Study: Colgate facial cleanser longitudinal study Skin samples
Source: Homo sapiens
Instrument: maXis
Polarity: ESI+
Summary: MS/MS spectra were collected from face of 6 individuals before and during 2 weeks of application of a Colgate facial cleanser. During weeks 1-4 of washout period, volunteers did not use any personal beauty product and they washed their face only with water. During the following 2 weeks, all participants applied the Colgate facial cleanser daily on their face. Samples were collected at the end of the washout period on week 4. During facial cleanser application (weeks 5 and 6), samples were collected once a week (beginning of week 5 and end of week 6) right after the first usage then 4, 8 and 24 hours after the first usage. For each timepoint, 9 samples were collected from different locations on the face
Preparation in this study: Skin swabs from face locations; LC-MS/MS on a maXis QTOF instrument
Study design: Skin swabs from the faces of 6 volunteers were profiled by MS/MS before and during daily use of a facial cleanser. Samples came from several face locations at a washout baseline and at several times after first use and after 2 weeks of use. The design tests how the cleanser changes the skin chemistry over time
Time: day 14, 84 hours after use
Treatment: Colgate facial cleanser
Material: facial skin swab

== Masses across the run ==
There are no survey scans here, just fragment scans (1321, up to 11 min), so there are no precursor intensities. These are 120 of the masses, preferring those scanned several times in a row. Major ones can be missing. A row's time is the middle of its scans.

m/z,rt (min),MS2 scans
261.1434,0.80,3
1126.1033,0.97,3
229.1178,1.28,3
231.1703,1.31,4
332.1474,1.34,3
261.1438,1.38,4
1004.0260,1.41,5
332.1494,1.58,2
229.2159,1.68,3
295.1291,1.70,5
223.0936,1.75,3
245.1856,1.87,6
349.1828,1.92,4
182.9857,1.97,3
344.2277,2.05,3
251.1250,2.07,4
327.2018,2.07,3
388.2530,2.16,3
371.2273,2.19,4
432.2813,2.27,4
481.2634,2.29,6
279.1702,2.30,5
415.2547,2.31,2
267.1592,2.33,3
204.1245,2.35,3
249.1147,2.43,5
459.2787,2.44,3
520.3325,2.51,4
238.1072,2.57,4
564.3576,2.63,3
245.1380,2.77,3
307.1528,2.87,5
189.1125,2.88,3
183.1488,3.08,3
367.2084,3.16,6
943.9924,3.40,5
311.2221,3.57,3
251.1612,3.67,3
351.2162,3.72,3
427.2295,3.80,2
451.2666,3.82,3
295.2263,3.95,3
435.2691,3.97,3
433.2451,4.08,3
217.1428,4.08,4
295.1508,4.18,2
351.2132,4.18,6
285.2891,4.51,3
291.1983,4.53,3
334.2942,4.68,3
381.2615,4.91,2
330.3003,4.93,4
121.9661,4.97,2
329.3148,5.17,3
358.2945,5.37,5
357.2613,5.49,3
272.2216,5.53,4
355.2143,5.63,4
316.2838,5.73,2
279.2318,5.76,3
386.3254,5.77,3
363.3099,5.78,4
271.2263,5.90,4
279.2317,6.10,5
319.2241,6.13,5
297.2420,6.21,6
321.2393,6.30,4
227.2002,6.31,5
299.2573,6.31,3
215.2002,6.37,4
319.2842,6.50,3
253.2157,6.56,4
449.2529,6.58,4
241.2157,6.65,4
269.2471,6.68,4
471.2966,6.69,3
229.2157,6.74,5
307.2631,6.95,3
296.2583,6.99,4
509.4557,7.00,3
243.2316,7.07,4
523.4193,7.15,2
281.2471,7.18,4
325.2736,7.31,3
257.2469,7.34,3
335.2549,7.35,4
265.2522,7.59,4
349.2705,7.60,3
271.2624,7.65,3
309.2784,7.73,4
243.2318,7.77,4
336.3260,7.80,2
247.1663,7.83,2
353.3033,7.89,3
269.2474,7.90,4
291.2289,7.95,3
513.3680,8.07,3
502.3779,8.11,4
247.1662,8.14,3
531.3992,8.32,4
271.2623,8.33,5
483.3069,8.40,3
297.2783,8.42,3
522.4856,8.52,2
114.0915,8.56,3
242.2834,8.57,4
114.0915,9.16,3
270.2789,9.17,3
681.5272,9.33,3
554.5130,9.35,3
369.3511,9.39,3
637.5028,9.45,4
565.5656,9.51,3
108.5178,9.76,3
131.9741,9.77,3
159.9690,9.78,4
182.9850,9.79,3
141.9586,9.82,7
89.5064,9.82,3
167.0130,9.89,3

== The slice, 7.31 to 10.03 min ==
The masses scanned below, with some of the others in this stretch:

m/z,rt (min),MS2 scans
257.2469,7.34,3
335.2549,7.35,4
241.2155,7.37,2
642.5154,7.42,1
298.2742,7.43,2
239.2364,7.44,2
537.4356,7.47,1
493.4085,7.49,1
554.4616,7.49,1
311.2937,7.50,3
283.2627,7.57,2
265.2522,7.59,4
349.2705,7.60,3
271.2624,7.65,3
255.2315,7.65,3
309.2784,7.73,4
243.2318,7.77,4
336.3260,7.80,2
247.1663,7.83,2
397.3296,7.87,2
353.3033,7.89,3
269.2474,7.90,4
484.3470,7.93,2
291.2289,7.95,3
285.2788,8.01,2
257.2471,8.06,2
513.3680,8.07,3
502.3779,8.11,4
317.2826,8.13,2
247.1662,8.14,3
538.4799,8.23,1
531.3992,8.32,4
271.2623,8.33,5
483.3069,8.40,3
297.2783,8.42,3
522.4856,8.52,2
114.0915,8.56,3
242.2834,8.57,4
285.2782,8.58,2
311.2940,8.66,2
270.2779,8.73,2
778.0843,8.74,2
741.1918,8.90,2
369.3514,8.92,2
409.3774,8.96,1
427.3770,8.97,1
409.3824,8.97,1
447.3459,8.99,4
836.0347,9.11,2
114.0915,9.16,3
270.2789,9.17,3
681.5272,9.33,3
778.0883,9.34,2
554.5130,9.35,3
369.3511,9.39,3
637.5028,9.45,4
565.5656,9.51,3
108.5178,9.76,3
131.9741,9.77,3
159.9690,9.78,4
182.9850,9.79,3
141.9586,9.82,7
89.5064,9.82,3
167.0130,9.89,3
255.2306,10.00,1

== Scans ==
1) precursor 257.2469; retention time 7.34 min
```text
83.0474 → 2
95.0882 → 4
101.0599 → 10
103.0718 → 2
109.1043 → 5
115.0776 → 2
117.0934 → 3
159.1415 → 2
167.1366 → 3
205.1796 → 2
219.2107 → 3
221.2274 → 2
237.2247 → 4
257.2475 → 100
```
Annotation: Ion formula C16H33O2+; adduct and structure open.

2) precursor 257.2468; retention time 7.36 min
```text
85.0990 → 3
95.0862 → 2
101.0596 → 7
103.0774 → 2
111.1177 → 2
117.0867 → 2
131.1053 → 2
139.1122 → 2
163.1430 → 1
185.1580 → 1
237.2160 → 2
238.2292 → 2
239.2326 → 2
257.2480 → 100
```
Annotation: Ion formula C16H33O2+; adduct and structure open. Class: Fatty Acyls.
Chance of each structure for C16H32O2 [M+H]+: Methyl pentadecanoate, CCCCCCCCCCCCCCC(=O)OC (0.24) | Tetradecyl acetate, CCCCCCCCCCCCCCOC(C)=O (0.04) | not listed (0.72)
Fragment ions: 95.0862 C7H11+ | 101.0596 C5H9O2+ | 111.1177 C8H15+ | 131.1053 C7H15O2+ | 139.1122 C9H15O+ | 257.2480 C16H33O2+ precursor

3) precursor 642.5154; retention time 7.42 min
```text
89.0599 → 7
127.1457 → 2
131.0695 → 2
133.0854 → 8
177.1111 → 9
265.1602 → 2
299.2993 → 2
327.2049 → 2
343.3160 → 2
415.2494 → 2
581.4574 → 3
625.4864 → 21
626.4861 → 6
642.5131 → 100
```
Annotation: Ion formula C33H72NO10+; adduct and structure open.
Fragment ions: 89.0599 C4H9O2+ | 131.0695 C6H11O3+ | 133.0854 C6H13O3+ | 177.1111 C8H17O4+ | 265.1602 C19H21O+ | 581.4574 C31H65O9+ loss of C2H7NO | 625.4864 C33H69O10+ loss of NH3 | 626.4861 C32H68NO10+ loss of CH4 | 642.5131 C33H72NO10+ precursor

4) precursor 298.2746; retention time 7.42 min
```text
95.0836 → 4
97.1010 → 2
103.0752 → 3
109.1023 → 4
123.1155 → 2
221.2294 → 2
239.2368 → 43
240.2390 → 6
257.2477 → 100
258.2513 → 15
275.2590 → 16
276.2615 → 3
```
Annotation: Ion formula C18H36NO2+; adduct and structure open.
Fragment ions: 109.1023 C8H13+ | 239.2368 C16H31O+ loss of C2H5NO | 257.2477 C16H33O2+ loss of C2H3N

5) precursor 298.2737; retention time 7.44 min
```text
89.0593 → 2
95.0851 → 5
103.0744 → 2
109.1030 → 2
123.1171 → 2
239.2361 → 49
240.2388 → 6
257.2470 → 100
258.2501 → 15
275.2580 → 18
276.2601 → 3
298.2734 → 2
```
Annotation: Ion formula C18H36NO2+; adduct and structure open.
Fragment ions: 95.0851 C7H11+ | 239.2361 C16H31O+ loss of C2H5NO | 257.2470 C16H33O2+ loss of C2H3N | 298.2734 C18H36NO2+ precursor

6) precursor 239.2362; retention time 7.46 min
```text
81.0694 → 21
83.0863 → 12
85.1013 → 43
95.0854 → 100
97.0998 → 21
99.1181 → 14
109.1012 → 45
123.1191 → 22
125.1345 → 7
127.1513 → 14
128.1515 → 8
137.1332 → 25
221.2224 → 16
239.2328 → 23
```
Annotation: Ion formula C16H31O+; adduct and structure open. Class: Fatty Acyls.
Fragment ions: 81.0694 C6H9+ | 83.0863 C6H11+ | 85.1013 C6H13+ | 95.0854 C7H11+ | 97.0998 C7H13+ | 109.1012 C8H13+ | 137.1332 C10H17+

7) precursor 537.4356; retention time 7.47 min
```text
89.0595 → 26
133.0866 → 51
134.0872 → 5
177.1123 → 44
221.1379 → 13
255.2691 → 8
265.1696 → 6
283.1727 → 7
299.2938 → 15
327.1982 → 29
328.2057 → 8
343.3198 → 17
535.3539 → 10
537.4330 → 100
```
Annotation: C29H61O8+; most likely C29H60O8 as [M+H]+. No structure assigned.
Chance of each structure for C29H60O8 [M+H]+: CCCCCCCCCCCCCCCOCCOCCOCCOCCOCCOCCOCCO (0.29) | not listed (0.71)
Fragment ions: 255.2691 C17H35O+ | 283.1727 C12H27O7+ | 299.2938 C19H39O2+ | 327.1982 C14H31O8+ | 343.3198 C21H43O3+ | 537.4330 C29H61O8+ precursor

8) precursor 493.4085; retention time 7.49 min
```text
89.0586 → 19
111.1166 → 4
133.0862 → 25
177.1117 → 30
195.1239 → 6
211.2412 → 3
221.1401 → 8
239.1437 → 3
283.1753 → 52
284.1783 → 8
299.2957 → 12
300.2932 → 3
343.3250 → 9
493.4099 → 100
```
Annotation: C27H57O7+; most likely C27H56O7 as [M+H]+. No structure assigned. Class: Organooxygen compounds.
Chance of each structure for C27H56O7 [M+H]+: CCCCCCCCCCCCCCCOCCOCCOCCOCCOCCOCCO (0.45) | CC(C)CCCC(C)CCCC(C)CCOCCOCCOCCOCCOCCOCCO (0.04) | not listed (0.51)
Fragment ions: 111.1166 C8H15+ | 195.1239 C8H19O5+ | 211.2412 C15H31+ | 283.1753 C12H27O7+ | 299.2957 C19H39O2+ | 493.4099 C27H57O7+ precursor

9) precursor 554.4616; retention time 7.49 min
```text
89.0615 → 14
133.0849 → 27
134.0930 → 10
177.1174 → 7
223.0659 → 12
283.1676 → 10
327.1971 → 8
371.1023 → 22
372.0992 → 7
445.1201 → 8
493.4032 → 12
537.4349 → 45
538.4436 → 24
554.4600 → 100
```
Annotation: Comes out with scan 7, and the two masses fit one molecule, C29H60O8, as [M+H]+ there and [M+NH4]+ here. The ion is then C29H64NO8+.

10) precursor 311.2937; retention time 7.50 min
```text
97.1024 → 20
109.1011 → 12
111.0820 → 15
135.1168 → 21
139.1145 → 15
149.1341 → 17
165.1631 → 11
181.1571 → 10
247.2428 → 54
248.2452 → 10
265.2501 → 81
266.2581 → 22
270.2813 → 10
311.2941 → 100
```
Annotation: C20H39O2+; most likely C20H38O2 as [M+H]+. No structure assigned. Class: Fatty Acyls.
Fragment ions: 109.1011 C8H13+ | 135.1168 C10H15+ | 165.1631 C12H21+ | 181.1571 C12H21O+ | 247.2428 C18H31+ | 265.2501 C18H33O+ loss of C2H6O | 311.2941 C20H39O2+ precursor

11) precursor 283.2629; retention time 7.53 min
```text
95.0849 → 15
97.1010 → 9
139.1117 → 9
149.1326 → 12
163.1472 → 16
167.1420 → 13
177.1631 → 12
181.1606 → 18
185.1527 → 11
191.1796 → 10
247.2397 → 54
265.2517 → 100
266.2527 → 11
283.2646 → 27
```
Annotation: Ion formula C18H35O2+; adduct and structure open.
Fragment ions: 95.0849 C7H11+ | 97.1010 C7H13+ | 139.1117 C9H15O+ | 149.1326 C11H17+ | 167.1420 C11H19O+ | 185.1527 C11H21O2+ loss of C7H14 | 247.2397 C18H31+ loss of 2 H2O | 265.2517 C18H33O+ loss of H2O | 283.2646 C18H35O2+ precursor

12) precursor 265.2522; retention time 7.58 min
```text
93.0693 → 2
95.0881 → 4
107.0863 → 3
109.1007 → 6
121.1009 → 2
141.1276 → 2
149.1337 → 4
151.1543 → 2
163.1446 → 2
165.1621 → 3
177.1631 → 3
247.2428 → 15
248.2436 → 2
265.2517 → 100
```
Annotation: Ion formula C18H33O+; adduct and structure open. Possibly formed in the source.
Fragment ions: 93.0693 C7H9+ | 107.0863 C8H11+ | 109.1007 C8H13+ | 121.1009 C9H13+ | 141.1276 C9H17O+ | 165.1621 C12H21+ | 177.1631 C13H21+ loss of C5H12O | 247.2428 C18H31+ loss of H2O | 265.2517 C18H33O+ precursor

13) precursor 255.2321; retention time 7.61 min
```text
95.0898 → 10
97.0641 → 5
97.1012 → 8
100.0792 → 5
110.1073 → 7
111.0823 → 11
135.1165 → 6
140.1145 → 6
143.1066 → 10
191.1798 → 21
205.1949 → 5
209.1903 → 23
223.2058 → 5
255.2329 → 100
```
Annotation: Ion formula C16H31O2+; adduct and structure open.
Fragment ions: 97.0641 C6H9O+ | 97.1012 C7H13+ | 135.1165 C10H15+ | 143.1066 C8H15O2+ | 191.1798 C14H23+ | 205.1949 C15H25+ | 209.1903 C14H25O+ loss of C2H6O | 223.2058 C15H27O+ loss of CH4O | 255.2329 C16H31O2+ precursor

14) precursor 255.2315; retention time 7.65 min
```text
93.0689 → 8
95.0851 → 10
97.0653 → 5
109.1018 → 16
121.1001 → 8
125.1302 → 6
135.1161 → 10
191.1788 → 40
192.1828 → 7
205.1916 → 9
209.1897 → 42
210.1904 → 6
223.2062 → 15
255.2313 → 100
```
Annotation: Ion formula C16H31O2+; adduct and structure open.
Fragment ions: 93.0689 C7H9+ | 95.0851 C7H11+ | 97.0653 C6H9O+ | 109.1018 C8H13+ | 121.1001 C9H13+ | 135.1161 C10H15+ | 191.1788 C14H23+ | 209.1897 C14H25O+ loss of C2H6O | 223.2062 C15H27O+ loss of CH4O | 255.2313 C16H31O2+ precursor

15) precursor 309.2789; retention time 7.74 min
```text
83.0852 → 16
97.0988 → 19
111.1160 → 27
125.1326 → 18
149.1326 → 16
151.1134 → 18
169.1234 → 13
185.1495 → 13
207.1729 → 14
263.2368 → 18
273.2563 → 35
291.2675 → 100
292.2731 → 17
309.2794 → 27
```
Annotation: Ion formula C20H37O2+; adduct and structure open.
Fragment ions: 83.0852 C6H11+ | 111.1160 C8H15+ | 125.1326 C9H17+ | 149.1326 C11H17+ | 169.1234 C10H17O2+ | 207.1729 C14H23O+ | 263.2368 C18H31O+ loss of C2H6O | 273.2563 C20H33+ loss of 2 H2O | 291.2675 C20H35O+ loss of H2O | 309.2794 C20H37O2+ precursor

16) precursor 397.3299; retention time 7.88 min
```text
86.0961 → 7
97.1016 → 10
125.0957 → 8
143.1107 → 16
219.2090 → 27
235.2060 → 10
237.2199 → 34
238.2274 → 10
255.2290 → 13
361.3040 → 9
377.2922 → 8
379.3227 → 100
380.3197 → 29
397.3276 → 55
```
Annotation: Ion formula C24H45O4+; adduct and structure open.
Fragment ions: 97.1016 C7H13+ | 125.0957 C8H13O+ | 219.2090 C16H27+ | 235.2060 C16H27O+ | 237.2199 C16H29O+ | 379.3227 C24H43O3+ loss of H2O | 397.3276 C24H45O4+ precursor

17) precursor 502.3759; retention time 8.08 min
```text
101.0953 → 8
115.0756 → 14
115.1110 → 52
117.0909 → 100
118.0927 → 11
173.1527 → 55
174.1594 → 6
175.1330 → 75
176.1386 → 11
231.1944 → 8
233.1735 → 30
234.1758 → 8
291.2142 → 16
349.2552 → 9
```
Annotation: By mass alone: 174.1594 C8H20N3O+. No formula scored well. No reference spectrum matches.

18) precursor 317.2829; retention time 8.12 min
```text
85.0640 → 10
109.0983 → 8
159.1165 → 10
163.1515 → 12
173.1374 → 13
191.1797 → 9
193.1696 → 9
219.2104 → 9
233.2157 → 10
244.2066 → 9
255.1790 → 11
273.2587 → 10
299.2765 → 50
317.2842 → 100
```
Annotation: Ion formula probably C22H37O+.

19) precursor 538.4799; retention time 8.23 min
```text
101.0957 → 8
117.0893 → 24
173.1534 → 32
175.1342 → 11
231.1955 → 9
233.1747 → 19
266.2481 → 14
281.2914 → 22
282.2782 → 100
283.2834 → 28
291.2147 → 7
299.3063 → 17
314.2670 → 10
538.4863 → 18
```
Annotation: Ion formula probably C33H64NO4+. A better scan would help confirm this.
Fragment ions: 101.0957 C6H13O+ | 173.1534 C10H21O2+ | 231.1955 C13H27O3+ | 233.1747 C12H25O4+ | 266.2481 C17H32NO+ | 282.2782 C18H36NO+ | 314.2670 C18H36NO3+ | 538.4863 C33H64NO4+ precursor

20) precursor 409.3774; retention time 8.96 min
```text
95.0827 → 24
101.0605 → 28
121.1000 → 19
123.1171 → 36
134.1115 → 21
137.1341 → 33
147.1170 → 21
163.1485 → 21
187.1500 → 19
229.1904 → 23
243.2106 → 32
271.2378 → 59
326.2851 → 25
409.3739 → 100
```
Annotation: By mass alone: 163.1485 C12H19+, 147.1170 C11H15+, 123.1171 C9H15+, 101.0605 C5H9O2+. No formula scored well. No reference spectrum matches.

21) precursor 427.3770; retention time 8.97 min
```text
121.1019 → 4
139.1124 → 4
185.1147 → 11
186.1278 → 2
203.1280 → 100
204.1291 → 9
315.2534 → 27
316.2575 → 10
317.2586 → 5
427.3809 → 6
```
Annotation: Ion formula C26H51O4+; adduct and structure open.
Fragment ions: 121.1019 C9H13+ | 203.1280 C10H19O4+ | 315.2534 C18H35O4+ | 427.3809 C26H51O4+ precursor

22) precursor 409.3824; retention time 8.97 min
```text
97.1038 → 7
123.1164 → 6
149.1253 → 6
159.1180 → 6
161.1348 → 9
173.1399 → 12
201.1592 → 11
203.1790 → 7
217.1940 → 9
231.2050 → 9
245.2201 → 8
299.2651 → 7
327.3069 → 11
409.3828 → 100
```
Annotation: Ion formula probably C30H49+. A better scan would help confirm this.

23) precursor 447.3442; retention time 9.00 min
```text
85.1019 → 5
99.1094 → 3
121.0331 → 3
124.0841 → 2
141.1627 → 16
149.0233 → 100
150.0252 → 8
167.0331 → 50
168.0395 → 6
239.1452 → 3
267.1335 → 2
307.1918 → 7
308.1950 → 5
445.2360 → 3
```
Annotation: C28H47O4+; most likely C28H46O4 as [M+H]+. No structure assigned.
Chance of each structure for C28H46O4 [M+H]+: bis(3-ethyl-2-methylheptan-2-yl) benzene-1,2-dicarboxylate, CCCCC(CC)C(C)(C)OC(=O)c1ccccc1C(=O)OC(C)(C)C(CC)CCCC (0.07) | bis(2-propylheptyl) benzene-1,2-dicarboxylate, CCCCCC(CCC)COC(=O)c1ccccc1C(=O)OCC(CCC)CCCCC (0.06) | CC(CCC(=O)OC(C)(C)C)C1CCC2C3C(O)CC4CC(=O)CCC4(C)C3CCC12C (0.05) | not listed (0.82)
Fragment ions: 85.1019 C6H13+ | 141.1627 C10H21+ | 149.0233 C8H5O3+ | 167.0331 C8H7O4+ | 307.1918 C18H27O4+

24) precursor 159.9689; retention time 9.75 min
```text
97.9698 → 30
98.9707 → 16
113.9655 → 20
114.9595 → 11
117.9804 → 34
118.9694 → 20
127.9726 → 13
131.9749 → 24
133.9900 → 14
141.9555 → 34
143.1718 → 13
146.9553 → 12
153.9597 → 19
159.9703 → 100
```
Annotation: Likely inorganic or metal-containing ion. A better scan would help confirm this.

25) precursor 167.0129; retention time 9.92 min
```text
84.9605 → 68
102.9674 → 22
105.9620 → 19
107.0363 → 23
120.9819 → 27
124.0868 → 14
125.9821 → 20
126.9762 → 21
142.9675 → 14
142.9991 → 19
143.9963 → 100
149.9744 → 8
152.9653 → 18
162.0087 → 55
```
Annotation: Likely calcium adduct ion: CaC5H7N2O2+.

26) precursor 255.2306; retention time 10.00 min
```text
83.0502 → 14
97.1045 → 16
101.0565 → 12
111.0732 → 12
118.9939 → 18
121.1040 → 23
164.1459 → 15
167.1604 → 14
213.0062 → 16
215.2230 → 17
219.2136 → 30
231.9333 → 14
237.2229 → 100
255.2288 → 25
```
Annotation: C16H31O2+; most likely C16H30O2 as [M+H]+. No structure assigned. Much of the strong signal is not assigned to this ion.

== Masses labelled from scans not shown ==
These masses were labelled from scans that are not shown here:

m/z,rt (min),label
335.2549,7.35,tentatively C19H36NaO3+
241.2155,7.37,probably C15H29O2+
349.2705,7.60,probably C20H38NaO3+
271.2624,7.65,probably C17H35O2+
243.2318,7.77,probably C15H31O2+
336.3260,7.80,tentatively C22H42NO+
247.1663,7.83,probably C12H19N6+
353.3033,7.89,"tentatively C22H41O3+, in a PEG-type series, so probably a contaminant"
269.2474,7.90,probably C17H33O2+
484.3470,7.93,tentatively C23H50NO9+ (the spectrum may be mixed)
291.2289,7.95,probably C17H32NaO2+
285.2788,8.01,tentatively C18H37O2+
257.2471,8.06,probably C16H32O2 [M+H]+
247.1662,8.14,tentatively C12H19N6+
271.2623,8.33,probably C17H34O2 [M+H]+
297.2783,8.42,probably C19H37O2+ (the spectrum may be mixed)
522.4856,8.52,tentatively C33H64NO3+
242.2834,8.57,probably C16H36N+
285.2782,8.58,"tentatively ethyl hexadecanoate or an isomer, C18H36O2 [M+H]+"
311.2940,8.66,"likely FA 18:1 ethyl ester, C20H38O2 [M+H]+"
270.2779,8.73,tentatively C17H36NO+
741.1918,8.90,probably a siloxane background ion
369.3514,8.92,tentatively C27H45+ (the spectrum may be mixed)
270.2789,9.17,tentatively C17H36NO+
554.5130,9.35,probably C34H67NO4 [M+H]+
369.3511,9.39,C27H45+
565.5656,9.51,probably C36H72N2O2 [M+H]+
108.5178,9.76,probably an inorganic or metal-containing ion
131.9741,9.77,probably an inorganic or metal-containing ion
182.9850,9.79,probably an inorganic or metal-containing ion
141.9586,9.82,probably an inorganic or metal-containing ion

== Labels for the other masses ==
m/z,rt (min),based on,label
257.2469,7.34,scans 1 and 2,probably C16H33O2+
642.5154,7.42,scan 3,C33H72NO10+
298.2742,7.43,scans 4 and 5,C18H36NO2+
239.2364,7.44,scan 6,C16H31O+
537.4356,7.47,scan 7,probably C29H60O8 [M+H]+
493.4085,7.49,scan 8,probably C27H56O7 [M+H]+
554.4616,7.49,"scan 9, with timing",probably [M+NH4]+ of the molecule that gives 537.4356 (C29H60O8)
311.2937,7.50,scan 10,probably C20H38O2 [M+H]+
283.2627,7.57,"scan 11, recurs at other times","C18H35O2+ (perhaps background, or a peak's tail)"
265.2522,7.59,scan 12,"C18H33O+, in a PEG-type series, so probably a contaminant"
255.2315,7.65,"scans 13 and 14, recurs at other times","C16H31O2+ (perhaps background, or a peak's tail)"
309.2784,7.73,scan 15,"C20H37O2+, in a PEG-type series, so probably a contaminant"
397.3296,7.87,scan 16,"C24H45O4+, in a PEG-type series, so probably a contaminant"
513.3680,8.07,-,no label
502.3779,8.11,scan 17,no label
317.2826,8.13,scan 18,tentatively C22H37O+
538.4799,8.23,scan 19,tentatively C33H64NO4+
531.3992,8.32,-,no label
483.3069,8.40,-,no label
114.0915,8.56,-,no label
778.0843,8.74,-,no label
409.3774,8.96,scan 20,no label
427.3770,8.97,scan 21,C26H51O4+
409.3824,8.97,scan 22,tentatively C30H49+
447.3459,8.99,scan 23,probably C28H46O4 [M+H]+
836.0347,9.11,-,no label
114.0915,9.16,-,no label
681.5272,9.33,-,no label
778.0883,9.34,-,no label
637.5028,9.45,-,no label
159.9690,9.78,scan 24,probably an inorganic or metal-containing ion
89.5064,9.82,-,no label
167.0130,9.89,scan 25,probably a calcium adduct ion
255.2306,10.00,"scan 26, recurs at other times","probably C16H30O2 [M+H]+ (the spectrum may be mixed) (perhaps background, or a peak's tail)"

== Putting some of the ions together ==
- At 7.47 min, 2 masses probably come from one molecule, C29H60O8: 537.4356 [M+H]+ and 554.4616 [M+NH4]+.